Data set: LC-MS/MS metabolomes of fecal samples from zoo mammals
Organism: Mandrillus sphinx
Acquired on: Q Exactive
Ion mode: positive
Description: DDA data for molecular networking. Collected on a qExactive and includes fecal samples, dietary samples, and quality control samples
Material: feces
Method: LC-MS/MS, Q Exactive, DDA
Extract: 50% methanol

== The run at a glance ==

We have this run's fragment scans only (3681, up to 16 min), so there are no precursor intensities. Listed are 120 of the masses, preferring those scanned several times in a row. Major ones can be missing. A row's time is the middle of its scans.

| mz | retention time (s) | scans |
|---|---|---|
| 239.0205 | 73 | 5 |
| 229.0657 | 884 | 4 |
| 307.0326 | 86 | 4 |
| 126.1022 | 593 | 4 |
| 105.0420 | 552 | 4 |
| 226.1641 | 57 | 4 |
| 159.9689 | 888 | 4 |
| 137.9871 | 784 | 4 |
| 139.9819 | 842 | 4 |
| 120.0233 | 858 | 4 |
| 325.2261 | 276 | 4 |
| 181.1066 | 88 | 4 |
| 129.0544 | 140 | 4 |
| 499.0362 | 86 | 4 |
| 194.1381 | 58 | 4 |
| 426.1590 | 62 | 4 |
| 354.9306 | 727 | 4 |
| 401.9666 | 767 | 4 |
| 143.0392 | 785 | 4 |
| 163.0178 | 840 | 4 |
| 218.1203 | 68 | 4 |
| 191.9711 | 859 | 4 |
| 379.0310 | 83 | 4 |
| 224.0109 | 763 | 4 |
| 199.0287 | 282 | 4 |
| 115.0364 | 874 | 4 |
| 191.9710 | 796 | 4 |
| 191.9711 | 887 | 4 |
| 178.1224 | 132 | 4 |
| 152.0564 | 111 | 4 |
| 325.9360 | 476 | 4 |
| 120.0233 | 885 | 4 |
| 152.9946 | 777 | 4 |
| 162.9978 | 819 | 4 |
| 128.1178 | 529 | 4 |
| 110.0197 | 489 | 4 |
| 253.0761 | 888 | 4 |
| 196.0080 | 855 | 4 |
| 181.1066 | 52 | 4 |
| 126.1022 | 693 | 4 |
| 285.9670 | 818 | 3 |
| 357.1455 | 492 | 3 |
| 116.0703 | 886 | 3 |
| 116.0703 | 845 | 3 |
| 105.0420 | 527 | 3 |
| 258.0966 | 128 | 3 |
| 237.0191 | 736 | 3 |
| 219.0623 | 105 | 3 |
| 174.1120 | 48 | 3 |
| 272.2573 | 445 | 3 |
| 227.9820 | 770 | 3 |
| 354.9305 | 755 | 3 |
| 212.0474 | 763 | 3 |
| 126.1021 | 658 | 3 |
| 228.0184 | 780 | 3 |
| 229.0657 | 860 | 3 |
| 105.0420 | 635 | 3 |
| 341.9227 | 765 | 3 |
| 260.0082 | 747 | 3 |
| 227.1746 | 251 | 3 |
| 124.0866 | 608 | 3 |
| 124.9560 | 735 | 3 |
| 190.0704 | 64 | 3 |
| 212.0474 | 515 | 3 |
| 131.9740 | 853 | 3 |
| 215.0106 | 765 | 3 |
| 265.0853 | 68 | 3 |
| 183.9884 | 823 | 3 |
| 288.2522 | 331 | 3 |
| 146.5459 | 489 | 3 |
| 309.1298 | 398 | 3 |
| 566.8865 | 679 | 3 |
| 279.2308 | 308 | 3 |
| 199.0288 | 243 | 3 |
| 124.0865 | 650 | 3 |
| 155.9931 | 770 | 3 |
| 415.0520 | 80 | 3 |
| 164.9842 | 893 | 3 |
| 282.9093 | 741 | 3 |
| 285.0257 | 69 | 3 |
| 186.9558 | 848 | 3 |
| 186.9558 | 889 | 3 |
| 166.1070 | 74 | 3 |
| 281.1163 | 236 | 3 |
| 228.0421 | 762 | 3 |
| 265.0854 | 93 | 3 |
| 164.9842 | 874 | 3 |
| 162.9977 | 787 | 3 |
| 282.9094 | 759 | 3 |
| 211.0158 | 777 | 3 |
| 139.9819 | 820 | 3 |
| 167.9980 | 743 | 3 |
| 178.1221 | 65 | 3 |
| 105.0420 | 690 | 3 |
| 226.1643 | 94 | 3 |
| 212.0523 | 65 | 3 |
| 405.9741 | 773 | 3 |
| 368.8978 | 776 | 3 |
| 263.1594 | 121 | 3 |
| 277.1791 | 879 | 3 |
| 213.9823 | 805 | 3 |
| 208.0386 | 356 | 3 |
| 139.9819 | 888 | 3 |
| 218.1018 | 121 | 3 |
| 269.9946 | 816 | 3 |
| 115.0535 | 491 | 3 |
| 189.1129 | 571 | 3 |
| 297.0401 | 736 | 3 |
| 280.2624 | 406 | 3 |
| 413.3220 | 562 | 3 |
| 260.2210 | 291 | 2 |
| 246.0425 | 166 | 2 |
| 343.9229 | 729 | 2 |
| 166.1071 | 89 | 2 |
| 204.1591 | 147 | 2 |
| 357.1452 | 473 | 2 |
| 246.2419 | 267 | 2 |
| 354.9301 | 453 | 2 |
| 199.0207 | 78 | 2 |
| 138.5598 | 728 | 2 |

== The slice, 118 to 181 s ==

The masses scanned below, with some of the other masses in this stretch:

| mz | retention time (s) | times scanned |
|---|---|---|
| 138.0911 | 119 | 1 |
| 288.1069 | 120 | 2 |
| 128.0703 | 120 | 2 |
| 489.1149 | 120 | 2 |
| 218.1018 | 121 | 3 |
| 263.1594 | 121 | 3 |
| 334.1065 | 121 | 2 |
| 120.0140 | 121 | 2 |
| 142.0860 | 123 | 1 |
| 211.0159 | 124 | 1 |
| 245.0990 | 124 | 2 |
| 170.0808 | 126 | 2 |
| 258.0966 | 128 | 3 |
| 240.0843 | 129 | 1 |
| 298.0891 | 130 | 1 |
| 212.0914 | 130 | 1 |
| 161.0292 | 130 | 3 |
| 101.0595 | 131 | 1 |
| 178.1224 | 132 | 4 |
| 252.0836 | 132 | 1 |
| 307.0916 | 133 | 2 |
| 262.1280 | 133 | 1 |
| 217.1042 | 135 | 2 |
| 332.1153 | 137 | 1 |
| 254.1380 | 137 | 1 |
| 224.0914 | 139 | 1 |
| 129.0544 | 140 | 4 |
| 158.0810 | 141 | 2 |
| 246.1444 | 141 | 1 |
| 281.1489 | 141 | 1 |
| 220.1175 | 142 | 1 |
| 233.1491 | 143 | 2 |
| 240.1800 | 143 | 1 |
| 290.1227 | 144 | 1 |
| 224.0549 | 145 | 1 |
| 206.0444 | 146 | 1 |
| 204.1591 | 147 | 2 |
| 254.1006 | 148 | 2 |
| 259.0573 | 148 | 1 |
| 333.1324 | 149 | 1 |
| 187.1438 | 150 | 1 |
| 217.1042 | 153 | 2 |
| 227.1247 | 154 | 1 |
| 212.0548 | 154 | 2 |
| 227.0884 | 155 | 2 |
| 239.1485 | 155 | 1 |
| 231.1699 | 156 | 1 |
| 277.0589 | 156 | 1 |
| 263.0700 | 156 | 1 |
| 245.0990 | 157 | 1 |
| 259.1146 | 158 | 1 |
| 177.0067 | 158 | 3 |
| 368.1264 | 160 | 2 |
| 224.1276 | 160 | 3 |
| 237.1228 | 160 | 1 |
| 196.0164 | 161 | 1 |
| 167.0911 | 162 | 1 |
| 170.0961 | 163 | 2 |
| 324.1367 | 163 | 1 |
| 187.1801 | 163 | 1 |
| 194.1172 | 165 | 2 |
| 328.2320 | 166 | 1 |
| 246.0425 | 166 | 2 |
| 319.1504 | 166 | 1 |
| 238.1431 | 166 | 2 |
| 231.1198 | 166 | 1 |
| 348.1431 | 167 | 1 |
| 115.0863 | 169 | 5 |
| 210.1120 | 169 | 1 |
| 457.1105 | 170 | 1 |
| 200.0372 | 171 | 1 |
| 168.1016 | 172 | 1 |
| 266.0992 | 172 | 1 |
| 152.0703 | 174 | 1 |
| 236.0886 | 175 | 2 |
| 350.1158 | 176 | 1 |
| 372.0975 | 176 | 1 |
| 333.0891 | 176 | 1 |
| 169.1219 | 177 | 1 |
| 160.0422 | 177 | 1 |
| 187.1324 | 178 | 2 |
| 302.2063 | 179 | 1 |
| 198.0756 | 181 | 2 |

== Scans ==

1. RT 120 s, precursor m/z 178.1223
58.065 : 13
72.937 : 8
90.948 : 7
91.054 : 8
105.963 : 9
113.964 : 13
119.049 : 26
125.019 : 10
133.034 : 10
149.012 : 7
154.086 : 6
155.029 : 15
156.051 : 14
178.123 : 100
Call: Ion formula probably C11H16NO+.

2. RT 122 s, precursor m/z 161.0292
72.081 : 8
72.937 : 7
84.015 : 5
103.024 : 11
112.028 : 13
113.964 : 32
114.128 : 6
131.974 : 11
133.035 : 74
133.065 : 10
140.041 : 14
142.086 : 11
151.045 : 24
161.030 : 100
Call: Neutral losses: CO to 133.035. No confident formula. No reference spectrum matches.

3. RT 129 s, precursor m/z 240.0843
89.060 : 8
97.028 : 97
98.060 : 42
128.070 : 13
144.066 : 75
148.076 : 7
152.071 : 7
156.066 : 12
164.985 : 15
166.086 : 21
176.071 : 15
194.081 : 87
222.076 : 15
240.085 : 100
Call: Neutral losses: H2O to 222.076. Fragments with one fitting formula: 156.066 C7H10NO3+, 144.066 C6H10NO3+, 128.070 C6H10NO2+, 98.060 C5H8NO+, 97.028 C5H5O2+, 89.060 C4H9O2+. No confident formula. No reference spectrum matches.

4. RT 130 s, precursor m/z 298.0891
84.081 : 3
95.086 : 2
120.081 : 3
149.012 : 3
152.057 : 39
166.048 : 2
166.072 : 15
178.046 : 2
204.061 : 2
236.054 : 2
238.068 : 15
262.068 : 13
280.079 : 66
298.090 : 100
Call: Ion formula probably C11H17NNaO7+.
Annotated peaks: 238.068 C9H13NNaO5+ (C2H4O2 lost); 280.079 C11H15NNaO6+ (H2O lost); 298.090 C11H17NNaO7+ precursor
Chance of each structure for C11H17NO7 [M+Na]+: CC(=O)NC1C(O)C=C(C=O)OC1C(O)C(O)CO, p=0.08; C=CC(=O)N(C(C)=O)C1C(O)OC(CO)C(O)C1O, p=0.06; CC(=O)NC1C(O)C=C(C(=O)O)OC1C(O)CCO (in silico), p=0.05; other, p=0.81

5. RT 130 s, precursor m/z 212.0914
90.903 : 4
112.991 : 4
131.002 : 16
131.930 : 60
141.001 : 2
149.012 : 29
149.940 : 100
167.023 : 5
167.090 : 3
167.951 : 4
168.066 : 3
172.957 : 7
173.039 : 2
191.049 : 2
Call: Ion formula probably C10H14NO4+. A better scan would help confirm this. Much of the strong signal is not assigned to this ion.

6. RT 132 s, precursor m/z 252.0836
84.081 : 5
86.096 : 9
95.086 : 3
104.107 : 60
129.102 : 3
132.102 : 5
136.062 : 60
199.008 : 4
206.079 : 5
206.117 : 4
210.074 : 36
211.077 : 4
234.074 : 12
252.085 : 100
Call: Neutral losses: H2O to 234.074, C2H2O to 210.074. Fragments with one fitting formula: 136.062 C5H6N5+, 132.102 C6H14NO2+, 95.086 C7H11+, 86.096 C5H12N+, 84.081 C5H10N+. No confident formula. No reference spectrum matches.

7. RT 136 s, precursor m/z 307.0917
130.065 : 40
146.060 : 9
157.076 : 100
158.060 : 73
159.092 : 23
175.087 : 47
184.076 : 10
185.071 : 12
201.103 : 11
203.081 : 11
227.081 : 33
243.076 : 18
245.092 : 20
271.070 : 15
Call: Ion C14H15N2O6+, likely [M+H]+ of C14H14N2O6; structure open.
Annotated peaks: 130.065 C9H8N+ (C5H7NO6 lost); 146.060 C9H8NO+ (C5H7NO5 lost); 157.076 C10H9N2+ (C4H6O6 lost); 158.060 C10H8NO+ (C4H7NO5 lost); 159.092 C10H11N2+ (C4H4O6 lost); 175.087 C10H11N2O+ (C4H4O5 lost); 184.076 C12H10NO+ (C2H5NO5 lost); 185.071 C11H9N2O+ (C3H6O5 lost); 201.103 C12H13N2O+ (C2H2O5 lost); 203.081 C11H11N2O2+ (C3H4O4 lost); 227.081 C13H11N2O2+ (CH4O4 lost); 243.076 C13H11N2O3+ (CH2O2 + H2O lost); 245.092 C13H13N2O3+ (CH2O3 lost)

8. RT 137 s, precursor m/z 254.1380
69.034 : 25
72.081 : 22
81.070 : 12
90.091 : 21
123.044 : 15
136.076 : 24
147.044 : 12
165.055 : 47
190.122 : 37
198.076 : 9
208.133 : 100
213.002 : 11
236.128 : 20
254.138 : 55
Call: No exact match. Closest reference: a known compound, O=C(O)CCCCCNC(Cc1ccc(O)cc1)C(=O)O ([M+H]+ 296.1492), shifted by -42.0106 (-C2H2O). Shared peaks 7, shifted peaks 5. Formula C13H19NO4, [M+H]+. Treat the relationship as a lead only.
Annotated peaks: 72.081 C4H10N+ (C9H10O4 lost); 90.091 C4H12NO+ (C9H8O3 lost); 123.044 C7H7O2+ (C6H13NO2 lost); 136.076 C8H10NO+ (C5H10O3 lost); 165.055 C9H9O3+ (C4H11NO lost); 190.122 C12H16NO+ (CH2O2 + H2O lost); 208.133 C12H18NO2+ (CH2O2 lost); 236.128 C13H18NO3+ (H2O lost); 254.138 C13H20NO4+ precursor

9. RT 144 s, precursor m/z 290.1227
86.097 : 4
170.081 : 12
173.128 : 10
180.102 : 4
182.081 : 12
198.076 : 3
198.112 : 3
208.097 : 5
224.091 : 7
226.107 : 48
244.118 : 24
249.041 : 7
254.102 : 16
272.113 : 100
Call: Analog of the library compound (CC(C)CC(NC(C=O)C(O)C(O)C(O)CO)C(=O)O); mass difference -4.0313, -H4. (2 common, 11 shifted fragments) That gives C12H19NO7 ([M+H]+). The formula is firmer than the structure.
Annotated peaks: 86.097 C5H12N+; 170.081 C8H12NO3+ (C4H8O4 lost); 180.102 C10H14NO2+ (C2H6O5 lost); 182.081 C9H12NO3+ (C3H8O4 lost); 198.112 C10H16NO3+ (C2H4O4 lost); 208.097 C11H14NO3+; 226.107 C11H16NO4+ (CH2O2 + H2O lost); 244.118 C11H18NO5+ (CH2O2 lost); 254.102 C12H16NO5+ (2 H2O lost); 272.113 C12H18NO6+ (H2O lost)

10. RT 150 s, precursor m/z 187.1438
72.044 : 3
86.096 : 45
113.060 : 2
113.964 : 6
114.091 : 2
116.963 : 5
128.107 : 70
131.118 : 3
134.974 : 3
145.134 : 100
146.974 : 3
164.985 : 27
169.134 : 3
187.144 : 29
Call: Ion formula C9H19N2O2+; adduct and structure open. Likely class: Carboxylic acids and derivatives. May be an in-source fragment.
Annotated peaks: 86.096 C5H12N+ (C4H7NO2 lost); 128.107 C7H14NO+ (C2H5NO lost); 145.134 C7H17N2O+ (C2H2O lost); 187.144 C9H19N2O2+ precursor

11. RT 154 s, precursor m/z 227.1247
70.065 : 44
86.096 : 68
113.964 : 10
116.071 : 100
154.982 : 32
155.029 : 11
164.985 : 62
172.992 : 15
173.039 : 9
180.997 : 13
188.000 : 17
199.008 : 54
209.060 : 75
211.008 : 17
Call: No confident formula. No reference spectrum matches.

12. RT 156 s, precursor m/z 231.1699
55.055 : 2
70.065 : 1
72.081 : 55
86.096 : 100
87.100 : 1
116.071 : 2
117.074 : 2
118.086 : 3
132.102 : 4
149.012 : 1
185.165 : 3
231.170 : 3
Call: [M+H]+ of C11H22N2O3; a weak lead is ValylIsoleucine, CCC(C)C(NC(=O)C(N)C(C)C)C(=O)O or something close to it. Likely class: Carboxylic acids and derivatives.
Annotated peaks: 72.081 C4H10N+ (C7H13NO3 lost); 86.096 C5H12N+ (C6H11NO3 lost); 231.170 C11H23N2O3+ precursor

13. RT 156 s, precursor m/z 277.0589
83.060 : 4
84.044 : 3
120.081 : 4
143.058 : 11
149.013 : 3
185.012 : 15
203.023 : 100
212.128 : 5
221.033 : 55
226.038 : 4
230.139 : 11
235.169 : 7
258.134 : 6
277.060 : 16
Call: Tentative formulas, best first: C7H19O7P2+, score 0.49. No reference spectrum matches.

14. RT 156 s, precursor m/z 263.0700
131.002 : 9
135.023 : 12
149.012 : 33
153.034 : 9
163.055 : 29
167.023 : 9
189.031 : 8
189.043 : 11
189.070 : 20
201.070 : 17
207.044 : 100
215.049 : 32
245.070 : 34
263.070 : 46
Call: Neutral losses: C2H2O3 to 189.070. Fragments with one fitting formula: 163.055 C13H7+. No confident formula. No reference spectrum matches.

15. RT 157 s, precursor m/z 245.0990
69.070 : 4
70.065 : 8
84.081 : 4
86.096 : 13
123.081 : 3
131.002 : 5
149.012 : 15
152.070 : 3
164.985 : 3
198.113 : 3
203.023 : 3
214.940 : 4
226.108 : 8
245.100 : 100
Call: Fragments with one fitting formula: 152.070 C8H10NO2+, 86.096 C5H12N+, 69.070 C5H9+. No confident formula. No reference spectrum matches.

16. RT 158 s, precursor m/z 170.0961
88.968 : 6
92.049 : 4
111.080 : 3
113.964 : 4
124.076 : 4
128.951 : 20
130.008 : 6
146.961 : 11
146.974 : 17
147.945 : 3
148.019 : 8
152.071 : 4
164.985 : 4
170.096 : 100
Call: Ion formula probably C12H12N+.

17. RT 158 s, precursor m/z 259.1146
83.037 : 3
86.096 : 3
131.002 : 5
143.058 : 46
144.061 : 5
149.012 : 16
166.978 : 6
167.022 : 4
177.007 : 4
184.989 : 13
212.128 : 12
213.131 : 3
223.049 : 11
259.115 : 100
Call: Ion formula probably C10H20NaO6+. This ion alone may not settle the call.

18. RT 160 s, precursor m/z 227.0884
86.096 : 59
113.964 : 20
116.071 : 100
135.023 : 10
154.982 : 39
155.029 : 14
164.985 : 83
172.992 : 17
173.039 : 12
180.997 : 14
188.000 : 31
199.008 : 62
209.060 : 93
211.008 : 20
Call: No confident formula. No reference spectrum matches.

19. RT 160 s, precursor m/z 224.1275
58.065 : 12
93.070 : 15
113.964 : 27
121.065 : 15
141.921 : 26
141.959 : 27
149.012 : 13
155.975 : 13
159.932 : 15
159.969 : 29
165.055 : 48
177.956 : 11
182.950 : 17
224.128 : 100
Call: Ion formula C12H18NO3+; adduct and structure open. A better scan would help confirm this.

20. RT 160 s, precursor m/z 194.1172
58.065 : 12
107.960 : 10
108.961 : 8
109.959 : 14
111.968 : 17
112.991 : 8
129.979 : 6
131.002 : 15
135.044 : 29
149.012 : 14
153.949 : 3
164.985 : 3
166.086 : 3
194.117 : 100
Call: Ion formula probably C11H16NO2+.

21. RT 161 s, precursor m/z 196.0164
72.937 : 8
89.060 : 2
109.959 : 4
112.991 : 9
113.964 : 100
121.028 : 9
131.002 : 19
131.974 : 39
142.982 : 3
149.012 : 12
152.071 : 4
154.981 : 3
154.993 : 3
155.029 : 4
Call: Reads as inorganic or metal-containing ion.

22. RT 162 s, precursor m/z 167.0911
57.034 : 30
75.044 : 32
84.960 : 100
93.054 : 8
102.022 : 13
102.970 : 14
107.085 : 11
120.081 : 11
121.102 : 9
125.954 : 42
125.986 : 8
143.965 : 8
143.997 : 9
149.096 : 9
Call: Fragments with one fitting formula: 121.102 C9H13+, 93.054 C3H9O3+, 75.044 C3H7O2+. No confident formula. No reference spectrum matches.

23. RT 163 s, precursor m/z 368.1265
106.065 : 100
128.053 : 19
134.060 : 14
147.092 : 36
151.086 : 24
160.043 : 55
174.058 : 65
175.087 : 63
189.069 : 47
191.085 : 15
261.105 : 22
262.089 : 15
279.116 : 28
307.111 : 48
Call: [M+H]+ of C16H21N3O5S; a weak lead is CC1(C)SC(C(NC(=O)C(N)c2ccccc2)C(=O)O)NC1C(=O)O or something close to it. Likely class: Carboxylic acids and derivatives.
Annotated peaks: 106.065 C7H8N+; 128.053 C6H10NS+; 134.060 C8H8NO+; 147.092 C9H11N2+; 151.086 C8H11N2O+; 160.043 C6H10NO2S+; 174.058 C7H12NO2S+ (C9H10N2O3 lost); 175.087 C10H11N2O+ (C6H11NO4S lost); 261.105 C14H17N2OS+ (C2H5NO4 lost); 262.089 C14H16NO2S+ (C2H6N2O3 lost); 279.116 C14H19N2O2S+ (C2H3NO3 lost); 307.111 C15H19N2O3S+ (CH3NO2 lost)

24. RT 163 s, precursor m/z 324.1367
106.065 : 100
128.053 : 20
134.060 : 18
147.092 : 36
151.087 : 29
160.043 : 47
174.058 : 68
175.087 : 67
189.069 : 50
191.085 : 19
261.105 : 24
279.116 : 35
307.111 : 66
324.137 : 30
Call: Likely CC1(C)SC(CNC(=O)C(N)c2ccccc2)NC1C(=O)O (C15H21N3O3S, [M+H]+). Likely class: Carboxylic acids and derivatives.
Annotated peaks: 106.065 C7H8N+; 128.053 C6H10NS+ (C9H12N2O3 lost); 134.060 C8H8NO+ (C7H14N2O2S lost); 147.092 C9H11N2+ (C6H11NO3S lost); 151.087 C8H11N2O+ (C7H11NO2S lost); 160.043 C6H10NO2S+ (C9H12N2O lost); 174.058 C7H12NO2S+ (C8H10N2O lost); 175.087 C10H11N2O+ (C5H11NO2S lost); 189.069 C7H13N2O2S+ (C8H9NO lost); 191.085 C7H15N2O2S+ (C8H7NO lost); 261.105 C14H17N2OS+ (CH5NO2 lost); 279.116 C14H19N2O2S+ (CH3NO lost); 307.111 C15H19N2O3S+ (NH3 lost); 324.137 C15H22N3O3S+ precursor
Chance of each structure for C15H21N3O3S [M+H]+: CC1(C)SC(CNC(=O)C(N)c2ccccc2)NC1C(=O)O, p=0.71; other, p=0.29

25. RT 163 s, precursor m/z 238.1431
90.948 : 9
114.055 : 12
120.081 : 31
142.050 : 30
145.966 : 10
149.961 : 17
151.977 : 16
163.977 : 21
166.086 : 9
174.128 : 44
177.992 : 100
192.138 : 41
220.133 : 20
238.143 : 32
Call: Ion C13H20NO3+, likely [M+H]+ of C13H19NO3; structure open. Likely class: Carboxylic acids and derivatives.
Annotated peaks: 114.055 C5H8NO2+ (C8H12O lost); 120.081 C8H10N+ (C5H10O3 lost); 142.050 C6H8NO3+ (C7H12 lost); 166.086 C9H12NO2+ (C4H8O lost); 174.128 C12H16N+ (CH2O2 + H2O lost); 192.138 C12H18NO+ (CH2O2 lost); 220.133 C13H18NO2+ (H2O lost); 238.143 C13H20NO3+ precursor
Chance of each structure for C13H19NO3 [M+H]+: CC(O)C(C)NC(Cc1ccccc1)C(=O)O (in silico), p=0.21; other, p=0.79

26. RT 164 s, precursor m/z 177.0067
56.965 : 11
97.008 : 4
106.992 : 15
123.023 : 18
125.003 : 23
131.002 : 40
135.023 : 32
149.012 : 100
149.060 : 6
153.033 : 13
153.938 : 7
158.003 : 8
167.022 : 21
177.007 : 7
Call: Reads as calcium adduct ion (CaC5H8NO2Na+).

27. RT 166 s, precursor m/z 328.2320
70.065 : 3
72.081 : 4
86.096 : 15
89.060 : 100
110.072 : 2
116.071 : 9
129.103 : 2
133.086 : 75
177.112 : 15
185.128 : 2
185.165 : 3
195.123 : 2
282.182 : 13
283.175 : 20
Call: Ion formula probably C14H34NO7+.
Annotated peaks: 89.060 C4H9O2+; 133.086 C6H13O3+; 177.112 C8H17O4+; 283.175 C12H27O7+ (C2H7N lost)
Chance of each structure for C14H30O7 [M+NH4]+: CCOCCOCCOCCOCCOCCOCCO, p=0.51; other, p=0.49

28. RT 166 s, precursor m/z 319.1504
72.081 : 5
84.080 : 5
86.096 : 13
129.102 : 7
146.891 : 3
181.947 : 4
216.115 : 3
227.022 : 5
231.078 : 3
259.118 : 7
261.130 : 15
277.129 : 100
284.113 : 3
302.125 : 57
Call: Ion formula probably C14H19N6O3+.
Annotated peaks: 72.081 C4H10N+; 84.080 C5H10N+; 86.096 C5H12N+; 129.102 C6H13N2O+ (C8H6N4O2 lost); 259.118 C13H15N4O2+ (CH4N2O lost); 277.129 C13H17N4O3+ (CH2N2 lost); 302.125 C14H16N5O3+ (NH3 lost)

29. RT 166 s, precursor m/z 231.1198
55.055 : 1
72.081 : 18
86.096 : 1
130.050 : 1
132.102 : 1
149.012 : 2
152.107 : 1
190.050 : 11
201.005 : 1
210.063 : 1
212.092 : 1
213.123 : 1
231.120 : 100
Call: Fragments with one fitting formula: 152.107 C9H14NO+, 86.096 C5H12N+, 72.081 C4H10N+, 55.055 C4H7+. No confident formula. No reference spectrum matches.

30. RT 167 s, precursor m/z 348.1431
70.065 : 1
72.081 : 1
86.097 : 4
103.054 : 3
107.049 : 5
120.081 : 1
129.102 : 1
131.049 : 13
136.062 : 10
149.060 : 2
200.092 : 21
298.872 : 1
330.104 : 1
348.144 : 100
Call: Ion formula probably C18H22NO6+. This ion alone may not settle the call.
Annotated peaks: 103.054 C8H7+; 107.049 C7H7O+; 131.049 C9H7O+; 149.060 C9H9O2+ (C9H13NO4 lost); 200.092 C9H14NO4+ (C9H8O2 lost); 348.144 C18H22NO6+ precursor

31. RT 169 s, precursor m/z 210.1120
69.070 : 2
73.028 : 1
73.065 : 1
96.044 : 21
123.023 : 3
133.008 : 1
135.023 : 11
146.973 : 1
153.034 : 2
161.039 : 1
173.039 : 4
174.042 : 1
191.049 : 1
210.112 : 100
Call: Fragments with one fitting formula: 96.044 C5H6NO+, 73.028 C3H5O2+, 69.070 C5H9+. No confident formula. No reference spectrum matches.

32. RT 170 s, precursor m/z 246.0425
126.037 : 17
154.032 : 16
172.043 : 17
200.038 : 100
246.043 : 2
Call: Ion C9H12NO5S+, likely [M+H]+ of C9H11NO5S; structure open. Likely class: Carboxylic acids and derivatives.
Annotated peaks: 126.037 C6H8NS+ (C3H4O5 lost); 154.032 C7H8NOS+ (C2H4O4 lost); 172.043 C7H10NO2S+ (C2H2O3 lost); 200.038 C8H10NO3S+ (CH2O2 lost); 246.043 C9H12NO5S+ precursor

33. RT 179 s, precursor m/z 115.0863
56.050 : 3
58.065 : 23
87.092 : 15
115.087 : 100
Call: Tentatively 1,3-Dimethyl-2-imidazolidinone, CN1CCN(C)C1=O (C5H10N2O, [M+H]+).
Annotated peaks: 56.050 C3H6N+ (C2H5NO lost); 58.065 C3H8N+ (C2H3NO lost); 87.092 C4H11N2+ (CO lost); 115.087 C5H11N2O+ precursor
Chance of each structure for C5H10N2O [M+H]+: 1,3-Dimethyl-2-imidazolidinone, CN1CCN(C)C1=O, p=0.68; 1-methylpiperazin-2-one, CN1CCNCC1=O, p=0.07; other, p=0.25

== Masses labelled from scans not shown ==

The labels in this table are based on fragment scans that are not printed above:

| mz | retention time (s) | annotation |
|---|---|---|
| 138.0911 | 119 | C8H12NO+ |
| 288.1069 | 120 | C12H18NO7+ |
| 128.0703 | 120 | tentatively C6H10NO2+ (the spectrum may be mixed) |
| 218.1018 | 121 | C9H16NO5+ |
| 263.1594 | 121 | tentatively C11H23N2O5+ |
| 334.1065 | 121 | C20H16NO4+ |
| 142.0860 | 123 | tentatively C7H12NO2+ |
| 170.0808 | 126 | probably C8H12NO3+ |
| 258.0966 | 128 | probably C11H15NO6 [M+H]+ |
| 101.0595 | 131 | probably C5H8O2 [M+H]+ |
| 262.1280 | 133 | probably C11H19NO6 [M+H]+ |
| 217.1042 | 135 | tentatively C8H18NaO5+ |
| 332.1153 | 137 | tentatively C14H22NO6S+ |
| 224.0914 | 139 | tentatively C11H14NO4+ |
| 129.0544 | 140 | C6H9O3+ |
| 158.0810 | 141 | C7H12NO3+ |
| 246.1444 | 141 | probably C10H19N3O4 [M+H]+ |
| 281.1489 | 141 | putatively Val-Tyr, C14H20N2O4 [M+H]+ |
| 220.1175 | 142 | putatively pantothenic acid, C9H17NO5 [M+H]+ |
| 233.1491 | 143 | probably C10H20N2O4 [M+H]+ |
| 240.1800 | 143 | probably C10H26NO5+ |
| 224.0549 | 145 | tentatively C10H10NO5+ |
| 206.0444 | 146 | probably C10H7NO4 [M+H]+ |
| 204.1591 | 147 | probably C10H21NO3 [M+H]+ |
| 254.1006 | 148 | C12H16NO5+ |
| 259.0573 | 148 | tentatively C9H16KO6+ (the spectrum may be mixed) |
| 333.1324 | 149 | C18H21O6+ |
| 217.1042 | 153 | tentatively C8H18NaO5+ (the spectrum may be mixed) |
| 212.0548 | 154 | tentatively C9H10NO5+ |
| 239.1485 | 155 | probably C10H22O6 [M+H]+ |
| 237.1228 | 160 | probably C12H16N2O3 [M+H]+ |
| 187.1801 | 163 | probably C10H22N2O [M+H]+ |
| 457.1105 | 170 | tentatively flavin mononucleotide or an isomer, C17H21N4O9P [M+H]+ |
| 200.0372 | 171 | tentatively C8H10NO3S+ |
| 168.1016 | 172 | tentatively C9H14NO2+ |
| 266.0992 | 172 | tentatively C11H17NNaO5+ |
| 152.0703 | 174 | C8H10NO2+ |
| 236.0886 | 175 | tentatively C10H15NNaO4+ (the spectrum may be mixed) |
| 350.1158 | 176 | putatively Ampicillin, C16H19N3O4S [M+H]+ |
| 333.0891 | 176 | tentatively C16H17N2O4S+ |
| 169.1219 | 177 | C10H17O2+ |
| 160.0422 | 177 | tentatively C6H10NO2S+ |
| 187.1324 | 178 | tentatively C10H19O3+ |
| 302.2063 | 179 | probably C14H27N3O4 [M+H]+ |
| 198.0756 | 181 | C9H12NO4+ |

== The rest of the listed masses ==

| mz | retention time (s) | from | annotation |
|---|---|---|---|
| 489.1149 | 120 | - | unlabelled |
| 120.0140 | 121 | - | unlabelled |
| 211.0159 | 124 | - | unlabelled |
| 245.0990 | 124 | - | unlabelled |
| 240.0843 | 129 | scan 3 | unlabelled |
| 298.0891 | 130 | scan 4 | tentatively C11H17NNaO7+ |
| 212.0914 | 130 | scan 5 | tentatively C10H14NO4+ (the spectrum may be mixed) |
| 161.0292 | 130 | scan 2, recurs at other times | unlabelled (perhaps background, or a peak's tail) |
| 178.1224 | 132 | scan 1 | tentatively C11H16NO+ |
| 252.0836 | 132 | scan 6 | unlabelled |
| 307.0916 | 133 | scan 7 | probably C14H14N2O6 [M+H]+ |
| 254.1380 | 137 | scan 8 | probably C13H19NO4 [M+H]+ |
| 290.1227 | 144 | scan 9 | probably C12H19NO7 [M+H]+ |
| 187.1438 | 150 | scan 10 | C9H19N2O2+ |
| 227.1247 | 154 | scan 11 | unlabelled |
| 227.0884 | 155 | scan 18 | unlabelled |
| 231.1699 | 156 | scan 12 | tentatively ValylIsoleucine or an isomer, C11H22N2O3 [M+H]+ |
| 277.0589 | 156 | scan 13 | unlabelled |
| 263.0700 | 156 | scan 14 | unlabelled |
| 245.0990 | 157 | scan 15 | unlabelled |
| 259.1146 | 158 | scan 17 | tentatively C10H20NaO6+ |
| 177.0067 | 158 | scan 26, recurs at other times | probably a calcium adduct ion (perhaps background, or a peak's tail) |
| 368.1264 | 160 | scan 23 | tentatively CC1(C)SC(C(NC(=O)C(N)c2ccccc2)C(=O)O)NC1C(=O)O or an isomer, C16H21N3O5S [M+H]+ |
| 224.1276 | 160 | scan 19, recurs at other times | probably C12H18NO3+ (perhaps background, or a peak's tail) |
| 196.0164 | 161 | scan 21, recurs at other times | probably an inorganic or metal-containing ion (perhaps background, or a peak's tail) |
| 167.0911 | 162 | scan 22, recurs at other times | unlabelled (perhaps background, or a peak's tail) |
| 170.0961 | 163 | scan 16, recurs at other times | tentatively C12H12N+ (perhaps background, or a peak's tail) |
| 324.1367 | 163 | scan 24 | likely CC1(C)SC(CNC(=O)C(N)c2ccccc2)NC1C(=O)O, C15H21N3O3S [M+H]+ |
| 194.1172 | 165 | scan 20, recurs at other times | tentatively C11H16NO2+ (perhaps background, or a peak's tail) |
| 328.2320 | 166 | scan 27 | tentatively C14H34NO7+ |
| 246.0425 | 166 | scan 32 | probably C9H11NO5S [M+H]+ |
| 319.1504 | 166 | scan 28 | tentatively C14H19N6O3+ |
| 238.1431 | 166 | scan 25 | probably C13H19NO3 [M+H]+ |
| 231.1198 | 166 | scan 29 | unlabelled |
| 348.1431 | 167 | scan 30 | tentatively C18H22NO6+ |
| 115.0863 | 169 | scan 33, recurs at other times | tentatively 1,3-Dimethyl-2-imidazolidinone, C5H10N2O [M+H]+ (perhaps background, or a peak's tail) |
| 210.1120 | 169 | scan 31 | unlabelled |
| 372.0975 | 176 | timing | probably [M+Na]+ of the molecule that gives 350.1158 (putatively Ampicillin) |

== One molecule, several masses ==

- At 176 s, 2 masses probably come from one molecule, putatively Ampicillin (C16H19N3O4S): 350.1158 [M+H]+ and 372.0975 [M+Na]+.